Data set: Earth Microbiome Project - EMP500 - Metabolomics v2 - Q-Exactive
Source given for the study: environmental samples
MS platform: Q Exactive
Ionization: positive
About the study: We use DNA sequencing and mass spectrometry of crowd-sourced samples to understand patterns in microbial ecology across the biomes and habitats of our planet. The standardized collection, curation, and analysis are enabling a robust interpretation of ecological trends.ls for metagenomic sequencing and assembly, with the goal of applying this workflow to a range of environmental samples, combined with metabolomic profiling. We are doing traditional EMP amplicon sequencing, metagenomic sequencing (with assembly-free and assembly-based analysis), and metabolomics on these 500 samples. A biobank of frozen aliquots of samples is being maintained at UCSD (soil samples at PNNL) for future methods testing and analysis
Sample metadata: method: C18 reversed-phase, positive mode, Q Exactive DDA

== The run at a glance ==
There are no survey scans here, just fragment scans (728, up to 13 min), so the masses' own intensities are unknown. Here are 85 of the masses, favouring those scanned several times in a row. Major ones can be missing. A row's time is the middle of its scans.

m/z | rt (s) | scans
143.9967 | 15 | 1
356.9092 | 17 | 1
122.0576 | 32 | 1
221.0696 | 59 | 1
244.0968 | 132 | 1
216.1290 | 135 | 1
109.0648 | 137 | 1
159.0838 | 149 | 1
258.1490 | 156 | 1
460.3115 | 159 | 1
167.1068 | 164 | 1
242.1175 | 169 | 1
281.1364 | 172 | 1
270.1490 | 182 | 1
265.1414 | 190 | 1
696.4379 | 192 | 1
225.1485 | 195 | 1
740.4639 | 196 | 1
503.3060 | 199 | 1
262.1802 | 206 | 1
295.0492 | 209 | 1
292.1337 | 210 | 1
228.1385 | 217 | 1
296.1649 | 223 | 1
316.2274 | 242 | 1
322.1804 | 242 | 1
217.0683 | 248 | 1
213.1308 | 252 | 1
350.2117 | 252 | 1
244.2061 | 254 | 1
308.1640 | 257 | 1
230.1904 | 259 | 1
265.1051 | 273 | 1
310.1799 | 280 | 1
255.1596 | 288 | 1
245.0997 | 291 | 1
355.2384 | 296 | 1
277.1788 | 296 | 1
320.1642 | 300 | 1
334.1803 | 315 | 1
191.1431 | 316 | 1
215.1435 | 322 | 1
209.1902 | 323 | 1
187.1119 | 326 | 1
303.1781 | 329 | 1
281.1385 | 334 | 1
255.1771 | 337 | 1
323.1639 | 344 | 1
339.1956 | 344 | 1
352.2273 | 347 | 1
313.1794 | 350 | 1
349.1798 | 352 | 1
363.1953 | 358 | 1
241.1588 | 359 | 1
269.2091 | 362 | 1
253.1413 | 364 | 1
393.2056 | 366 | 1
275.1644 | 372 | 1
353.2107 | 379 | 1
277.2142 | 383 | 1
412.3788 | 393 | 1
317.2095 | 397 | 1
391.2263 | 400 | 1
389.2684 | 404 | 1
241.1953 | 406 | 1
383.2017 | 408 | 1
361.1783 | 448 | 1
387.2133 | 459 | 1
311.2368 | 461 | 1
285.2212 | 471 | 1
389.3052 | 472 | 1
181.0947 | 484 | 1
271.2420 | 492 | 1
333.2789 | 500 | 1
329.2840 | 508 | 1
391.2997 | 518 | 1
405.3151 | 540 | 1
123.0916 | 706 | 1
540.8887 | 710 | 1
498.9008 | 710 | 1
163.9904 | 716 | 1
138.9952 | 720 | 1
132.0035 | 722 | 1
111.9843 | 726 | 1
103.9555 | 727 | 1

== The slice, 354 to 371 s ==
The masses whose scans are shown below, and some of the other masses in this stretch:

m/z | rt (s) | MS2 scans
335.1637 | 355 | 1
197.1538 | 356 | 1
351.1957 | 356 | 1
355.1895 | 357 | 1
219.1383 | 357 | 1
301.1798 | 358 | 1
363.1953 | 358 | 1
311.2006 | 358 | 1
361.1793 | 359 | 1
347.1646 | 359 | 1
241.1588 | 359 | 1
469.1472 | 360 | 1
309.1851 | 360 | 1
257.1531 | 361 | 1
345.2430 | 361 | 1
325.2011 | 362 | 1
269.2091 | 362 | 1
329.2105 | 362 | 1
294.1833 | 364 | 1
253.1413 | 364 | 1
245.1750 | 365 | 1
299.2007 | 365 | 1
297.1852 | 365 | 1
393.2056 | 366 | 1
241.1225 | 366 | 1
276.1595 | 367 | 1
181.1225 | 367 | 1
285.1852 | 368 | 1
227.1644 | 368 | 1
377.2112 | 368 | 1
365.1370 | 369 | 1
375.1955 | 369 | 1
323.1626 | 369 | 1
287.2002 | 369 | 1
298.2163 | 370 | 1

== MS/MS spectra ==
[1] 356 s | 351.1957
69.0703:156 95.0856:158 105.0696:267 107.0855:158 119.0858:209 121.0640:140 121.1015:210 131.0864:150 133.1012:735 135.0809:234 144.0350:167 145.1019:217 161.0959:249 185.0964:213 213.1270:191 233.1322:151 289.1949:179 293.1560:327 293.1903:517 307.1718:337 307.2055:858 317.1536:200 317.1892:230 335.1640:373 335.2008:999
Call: Tentative composition C23H27O3+.
Fragment ions:
335.1640 C22H23O3+
317.1536 C22H21O2+
307.2055 C22H27O+
293.1903 C21H25O+
289.1949 C22H25+
233.1322 C18H17+
213.1270 C15H17O+
185.0964 C13H13O+
161.0959 C11H13O+
145.1019 C11H13+
135.0809 C9H11O+
133.1012 C10H13+
131.0864 C10H11+
121.1015 C9H13+
121.0640 C8H9O+
119.0858 C9H11+
107.0855 C8H11+
105.0696 C8H9+
95.0856 C7H11+
69.0703 C5H9+

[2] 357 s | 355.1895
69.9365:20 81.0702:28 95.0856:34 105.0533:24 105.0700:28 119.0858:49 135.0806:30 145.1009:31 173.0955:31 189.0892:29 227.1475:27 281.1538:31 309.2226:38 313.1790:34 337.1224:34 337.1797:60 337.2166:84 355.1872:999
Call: Tentative composition C20H28NaO4+. Another ion of the same compound would help confirm this.
Fragment ions:
355.1872 precursor
313.1790 C20H25O3+
281.1538 C19H21O2+
189.0892 C10H14NaO2+
173.0955 C12H13O+
145.1009 C11H13+
135.0806 C9H11O+
119.0858 C9H11+
105.0700 C8H9+
95.0856 C7H11+
81.0702 C6H9+

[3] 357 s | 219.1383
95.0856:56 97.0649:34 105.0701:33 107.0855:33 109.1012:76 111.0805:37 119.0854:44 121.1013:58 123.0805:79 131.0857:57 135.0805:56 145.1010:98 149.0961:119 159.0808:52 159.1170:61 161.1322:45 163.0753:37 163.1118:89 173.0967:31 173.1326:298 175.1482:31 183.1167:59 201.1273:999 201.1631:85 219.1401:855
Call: Tentatively Pterosin B, Cc1cc2c(c(C)c1CCO)C(=O)C(C)C2 or a related isomer (C14H18O2, [M+H]+).
Fragment ions:
219.1401 precursor
201.1273 C14H17O+
183.1167 C14H15+
173.1326 C13H17+
163.1118 C11H15O+
161.1322 C12H17+
159.1170 C12H15+
159.0808 C11H11O+
149.0961 C10H13O+
145.1010 C11H13+
135.0805 C9H11O+
131.0857 C10H11+
123.0805 C8H11O+
121.1013 C9H13+
119.0854 C9H11+
109.1012 C8H13+
95.0856 C7H11+
Possible structures for C14H18O2 [M+H]+ (probability):
Pterosin B, Cc1cc2c(c(C)c1CCO)C(=O)C(C)C2 0.49
something else 0.51

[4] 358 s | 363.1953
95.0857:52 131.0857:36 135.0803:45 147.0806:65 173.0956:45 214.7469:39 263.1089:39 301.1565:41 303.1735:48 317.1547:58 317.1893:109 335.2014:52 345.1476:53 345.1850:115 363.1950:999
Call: Ion formula C24H27O3+; adduct and structure open. Class: Steroids and steroid derivatives.
Fragment ions:
363.1950 precursor
345.1850 C24H25O2+
335.2014 C23H27O2+
317.1893 C23H25O+
317.1547 C22H21O2+
303.1735 C22H23O+
173.0956 C12H13O+
147.0806 C10H11O+
135.0803 C9H11O+
131.0857 C10H11+
95.0857 C7H11+

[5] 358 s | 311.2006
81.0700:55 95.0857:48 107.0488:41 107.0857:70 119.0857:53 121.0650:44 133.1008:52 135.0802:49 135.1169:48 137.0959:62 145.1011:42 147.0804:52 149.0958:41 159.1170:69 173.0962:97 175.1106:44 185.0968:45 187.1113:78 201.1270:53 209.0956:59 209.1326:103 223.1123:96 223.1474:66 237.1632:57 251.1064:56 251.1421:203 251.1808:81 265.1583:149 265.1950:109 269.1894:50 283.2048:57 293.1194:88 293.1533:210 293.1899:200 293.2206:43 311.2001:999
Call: Ion formula C21H27O2+; adduct and structure open.
Fragment ions:
311.2001 precursor
293.1899 C21H25O+
283.2048 C20H27O+
269.1894 C19H25O+
265.1950 C20H25+
265.1583 C19H21O+
237.1632 C18H21+
223.1474 C17H19+
223.1123 C16H15O+
209.1326 C16H17+
209.0956 C15H13O+
201.1270 C14H17O+
187.1113 C13H15O+
185.0968 C13H13O+
173.0962 C12H13O+
159.1170 C12H15+
149.0958 C10H13O+
147.0804 C10H11O+
145.1011 C11H13+
137.0959 C9H13O+
135.1169 C10H15+
135.0802 C9H11O+
133.1008 C10H13+
121.0650 C8H9O+
119.0857 C9H11+
107.0857 C8H11+
107.0488 C7H7O+
95.0857 C7H11+
81.0700 C6H9+

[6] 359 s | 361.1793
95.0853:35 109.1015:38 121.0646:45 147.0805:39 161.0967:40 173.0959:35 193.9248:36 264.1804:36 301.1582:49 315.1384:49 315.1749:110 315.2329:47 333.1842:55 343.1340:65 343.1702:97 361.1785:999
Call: Tentative composition C24H25O3+.
Fragment ions:
361.1785 precursor
343.1702 C24H23O2+
333.1842 C23H25O2+
315.1749 C23H23O+
315.1384 C22H19O2+
301.1582 C22H21O+
173.0959 C12H13O+
161.0967 C11H13O+
147.0805 C10H11O+
121.0646 C8H9O+
109.1015 C8H13+
95.0853 C7H11+

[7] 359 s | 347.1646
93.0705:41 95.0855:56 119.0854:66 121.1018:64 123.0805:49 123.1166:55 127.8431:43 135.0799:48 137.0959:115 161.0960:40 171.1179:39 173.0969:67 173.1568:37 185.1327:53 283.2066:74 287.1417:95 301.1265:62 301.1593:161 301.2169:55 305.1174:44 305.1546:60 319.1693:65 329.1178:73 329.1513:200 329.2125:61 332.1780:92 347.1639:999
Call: Tentative composition C23H23O3+.
Fragment ions:
347.1639 precursor
319.1693 C22H23O2+
305.1546 C21H21O2+
305.1174 C20H17O3+
301.1593 C22H21O+
185.1327 C14H17+
173.0969 C12H13O+
171.1179 C13H15+
161.0960 C11H13O+
137.0959 C9H13O+
135.0799 C9H11O+
123.1166 C9H15+
123.0805 C8H11O+
121.1018 C9H13+
119.0854 C9H11+
95.0855 C7H11+
93.0705 C7H9+

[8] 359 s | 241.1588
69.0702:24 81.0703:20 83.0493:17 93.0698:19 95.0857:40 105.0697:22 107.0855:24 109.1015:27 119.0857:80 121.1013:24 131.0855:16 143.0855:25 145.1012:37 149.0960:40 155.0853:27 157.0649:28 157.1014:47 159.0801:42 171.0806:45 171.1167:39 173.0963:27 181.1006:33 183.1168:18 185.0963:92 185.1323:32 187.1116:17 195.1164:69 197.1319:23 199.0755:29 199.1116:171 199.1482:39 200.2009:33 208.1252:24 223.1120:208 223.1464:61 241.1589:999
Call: Ion formula C17H21O+; adduct and structure open.
Fragment ions:
241.1589 precursor
208.1252 C16H16+•
199.1482 C15H19+
199.1116 C14H15O+
197.1319 C15H17+
195.1164 C15H15+
187.1116 C13H15O+
185.1323 C14H17+
185.0963 C13H13O+
183.1168 C14H15+
181.1006 C14H13+
173.0963 C12H13O+
171.1167 C13H15+
171.0806 C12H11O+
159.0801 C11H11O+
157.1014 C12H13+
157.0649 C11H9O+
155.0853 C12H11+
149.0960 C10H13O+
145.1012 C11H13+
143.0855 C11H11+
131.0855 C10H11+
121.1013 C9H13+
119.0857 C9H11+
109.1015 C8H13+
107.0855 C8H11+
105.0697 C8H9+
95.0857 C7H11+
93.0698 C7H9+
83.0493 C5H7O+
81.0703 C6H9+
69.0702 C5H9+

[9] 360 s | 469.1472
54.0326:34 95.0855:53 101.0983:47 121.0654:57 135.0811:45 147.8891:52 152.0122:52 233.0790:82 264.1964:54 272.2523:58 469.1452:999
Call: Tentative composition C23H26NaO9+.

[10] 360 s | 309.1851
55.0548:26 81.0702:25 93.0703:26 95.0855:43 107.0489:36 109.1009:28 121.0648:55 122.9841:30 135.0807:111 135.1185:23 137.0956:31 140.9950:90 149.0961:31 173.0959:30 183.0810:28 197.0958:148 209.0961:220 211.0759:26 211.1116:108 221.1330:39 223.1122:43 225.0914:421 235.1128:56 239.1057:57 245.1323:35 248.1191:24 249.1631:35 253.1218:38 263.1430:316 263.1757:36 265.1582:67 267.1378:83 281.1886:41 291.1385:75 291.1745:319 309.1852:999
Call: Ion formula C21H25O2+; adduct and structure open.
Fragment ions:
309.1852 precursor
291.1745 C21H23O+
267.1378 C18H19O2+
265.1582 C19H21O+
263.1430 C19H19O+
253.1218 C17H17O2+
249.1631 C19H21+
245.1323 C19H17+
235.1128 C17H15O+
225.0914 C15H13O2+
223.1122 C16H15O+
221.1330 C17H17+
211.1116 C15H15O+
211.0759 C14H11O2+
209.0961 C15H13O+
197.0958 C14H13O+
183.0810 C13H11O+
173.0959 C12H13O+
149.0961 C10H13O+
137.0956 C9H13O+
135.0807 C9H11O+
121.0648 C8H9O+
109.1009 C8H13+
107.0489 C7H7O+
95.0855 C7H11+
93.0703 C7H9+
81.0702 C6H9+
55.0548 C4H7+

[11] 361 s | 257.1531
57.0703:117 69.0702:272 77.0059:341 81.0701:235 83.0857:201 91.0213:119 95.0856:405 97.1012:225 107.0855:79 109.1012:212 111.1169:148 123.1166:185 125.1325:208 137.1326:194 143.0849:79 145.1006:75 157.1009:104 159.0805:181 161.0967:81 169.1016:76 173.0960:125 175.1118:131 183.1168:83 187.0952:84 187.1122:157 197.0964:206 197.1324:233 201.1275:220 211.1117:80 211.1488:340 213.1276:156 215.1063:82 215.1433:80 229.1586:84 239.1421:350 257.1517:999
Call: Tentative composition C17H21O2+.
Fragment ions:
257.1517 precursor
229.1586 C16H21O+
215.1433 C15H19O+
215.1063 C14H15O2+
213.1276 C15H17O+
211.1488 C16H19+
211.1117 C15H15O+
201.1275 C14H17O+
197.1324 C15H17+
197.0964 C14H13O+
187.1122 C13H15O+
183.1168 C14H15+
175.1118 C12H15O+
173.0960 C12H13O+
169.1016 C13H13+
161.0967 C11H13O+
159.0805 C11H11O+
157.1009 C12H13+
145.1006 C11H13+
143.0849 C11H11+
137.1326 C10H17+
125.1325 C9H17+
123.1166 C9H15+
111.1169 C8H15+
109.1012 C8H13+
107.0855 C8H11+
97.1012 C7H13+
95.0856 C7H11+
83.0857 C6H11+
81.0701 C6H9+
69.0702 C5H9+
57.0703 C4H9+

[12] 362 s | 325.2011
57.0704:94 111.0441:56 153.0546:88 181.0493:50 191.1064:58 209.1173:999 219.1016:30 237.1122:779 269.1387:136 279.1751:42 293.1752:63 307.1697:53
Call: Ion C18H29O5+, likely [M+H]+ of C18H28O5; structure open.
Fragment ions:
293.1752 C17H25O4+
269.1387 C14H21O5+
237.1122 C13H17O4+
209.1173 C12H17O3+
191.1064 C12H15O2+
181.0493 C9H9O4+
153.0546 C8H9O3+
111.0441 C6H7O2+
57.0704 C4H9+

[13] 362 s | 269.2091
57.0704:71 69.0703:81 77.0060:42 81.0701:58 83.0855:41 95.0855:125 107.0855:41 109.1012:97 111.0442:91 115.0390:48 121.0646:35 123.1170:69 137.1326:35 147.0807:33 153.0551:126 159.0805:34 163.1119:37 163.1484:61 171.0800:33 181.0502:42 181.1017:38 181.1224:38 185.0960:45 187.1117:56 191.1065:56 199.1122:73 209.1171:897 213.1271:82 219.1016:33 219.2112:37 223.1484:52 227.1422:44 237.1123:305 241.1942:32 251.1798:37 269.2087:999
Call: Fragments with one fitting formula: 115.0390 C5H7O3+, 109.1012 C8H13+, 95.0855 C7H11+, 69.0703 C5H9+, 57.0704 C4H9+. No formula scored well. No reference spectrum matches.

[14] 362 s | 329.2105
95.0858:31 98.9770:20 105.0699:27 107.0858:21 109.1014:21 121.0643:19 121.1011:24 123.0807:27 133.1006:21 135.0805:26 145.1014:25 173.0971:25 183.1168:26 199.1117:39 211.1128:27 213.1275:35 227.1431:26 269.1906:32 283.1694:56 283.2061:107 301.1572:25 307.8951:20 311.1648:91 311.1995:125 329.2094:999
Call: Ion formula C21H29O3+; adduct and structure open.
Fragment ions:
329.2094 precursor
283.2061 C20H27O+
283.1694 C19H23O2+
269.1906 C19H25O+
227.1431 C16H19O+
213.1275 C15H17O+
211.1128 C15H15O+
199.1117 C14H15O+
183.1168 C14H15+
173.0971 C12H13O+
145.1014 C11H13+
135.0805 C9H11O+
133.1006 C10H13+
123.0807 C8H11O+
121.1011 C9H13+
121.0643 C8H9O+
109.1014 C8H13+
107.0858 C8H11+
105.0699 C8H9+
95.0858 C7H11+
Possible structures (probability):
C=C1C(=O)C23C(C)C1CCC2C12COC3(O)CC1C(C)(C)CCC2O as [M+H-H2O]+ 0.11
C=CC1(C)CC(=O)C2(C)C(C)CCC3(CC(=C)C(=O)C32)C(C)C1=O as [M+H]+ 0.03
something else 0.86

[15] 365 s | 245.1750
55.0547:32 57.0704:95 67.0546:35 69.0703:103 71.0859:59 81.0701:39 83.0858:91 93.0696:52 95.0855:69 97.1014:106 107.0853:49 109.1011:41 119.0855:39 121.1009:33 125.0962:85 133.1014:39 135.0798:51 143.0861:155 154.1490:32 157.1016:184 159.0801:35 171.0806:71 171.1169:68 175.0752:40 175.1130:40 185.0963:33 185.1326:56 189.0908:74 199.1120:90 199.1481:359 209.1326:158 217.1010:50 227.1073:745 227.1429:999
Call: Ion formula C13H25O4+; adduct and structure open. A better scan would help confirm this.

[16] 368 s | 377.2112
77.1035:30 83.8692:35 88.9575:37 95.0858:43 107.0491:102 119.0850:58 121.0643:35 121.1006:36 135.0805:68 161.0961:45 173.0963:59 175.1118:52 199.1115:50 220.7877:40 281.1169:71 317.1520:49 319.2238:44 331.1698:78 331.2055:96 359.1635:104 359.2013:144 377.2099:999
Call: Ion formula C25H29O3+; adduct and structure open.
Fragment ions:
377.2099 precursor
359.2013 C25H27O2+
331.2055 C24H27O+
331.1698 C23H23O2+
281.1169 C18H17O3+
199.1115 C14H15O+
175.1118 C12H15O+
173.0963 C12H13O+
161.0961 C11H13O+
135.0805 C9H11O+
121.1006 C9H13+
121.0643 C8H9O+
119.0850 C9H11+
107.0491 C7H7O+
95.0858 C7H11+
Possible structures (probability):
O=C(O)C1C=CC2CC3C(CCC=CCc4ccc(O)cc4)C4C=CC1C2C43 as [M+H]+ 0.30
Etofenprox, CCOc1ccc(C(C)(C)COCc2cccc(Oc3ccccc3)c2)cc1 as [M+H]+ 0.07
O=C(O)C1=CC(O)C2CC3C(CCCCCc4ccc(O)cc4)C4C=CC1C2C43 as [M+H-H2O]+ 0.03
something else 0.60

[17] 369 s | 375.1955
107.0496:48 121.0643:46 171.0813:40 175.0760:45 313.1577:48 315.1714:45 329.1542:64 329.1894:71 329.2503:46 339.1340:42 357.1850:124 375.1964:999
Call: Ion formula C25H27O3+; adduct and structure open. Another ion of the same compound would help confirm this.
Fragment ions:
375.1964 precursor
357.1850 C25H25O2+
329.1894 C24H25O+
329.1542 C23H21O2+
313.1577 C23H21O+
175.0760 C11H11O2+
171.0813 C12H11O+
121.0643 C8H9O+
107.0496 C7H7O+

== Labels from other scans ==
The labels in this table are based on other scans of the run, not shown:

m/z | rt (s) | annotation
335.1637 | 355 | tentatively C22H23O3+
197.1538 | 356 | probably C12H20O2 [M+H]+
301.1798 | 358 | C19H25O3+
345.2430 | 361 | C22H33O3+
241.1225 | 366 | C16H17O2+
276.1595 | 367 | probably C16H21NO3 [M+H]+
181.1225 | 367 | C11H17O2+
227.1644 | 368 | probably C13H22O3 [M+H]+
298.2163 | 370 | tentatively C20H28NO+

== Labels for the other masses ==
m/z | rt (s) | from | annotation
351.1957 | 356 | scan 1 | tentatively C23H27O3+
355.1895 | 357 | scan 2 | tentatively C20H28NaO4+
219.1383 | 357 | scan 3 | tentatively Pterosin B or an isomer, C14H18O2 [M+H]+
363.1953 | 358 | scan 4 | C24H27O3+
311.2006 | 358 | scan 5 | C21H27O2+
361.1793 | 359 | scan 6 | tentatively C24H25O3+
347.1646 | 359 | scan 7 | tentatively C23H23O3+
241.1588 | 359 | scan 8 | C17H21O+
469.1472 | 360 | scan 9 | tentatively C23H26NaO9+
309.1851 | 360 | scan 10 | C21H25O2+
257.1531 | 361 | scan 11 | tentatively C17H21O2+
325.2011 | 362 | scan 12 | probably C18H28O5 [M+H]+
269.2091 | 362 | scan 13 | unlabelled
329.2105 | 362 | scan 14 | C21H29O3+
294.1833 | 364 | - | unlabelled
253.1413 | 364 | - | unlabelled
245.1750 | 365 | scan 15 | probably C13H25O4+
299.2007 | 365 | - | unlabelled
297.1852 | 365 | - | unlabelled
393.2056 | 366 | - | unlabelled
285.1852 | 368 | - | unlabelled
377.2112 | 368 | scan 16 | C25H29O3+
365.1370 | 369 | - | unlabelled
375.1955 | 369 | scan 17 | probably C25H27O3+
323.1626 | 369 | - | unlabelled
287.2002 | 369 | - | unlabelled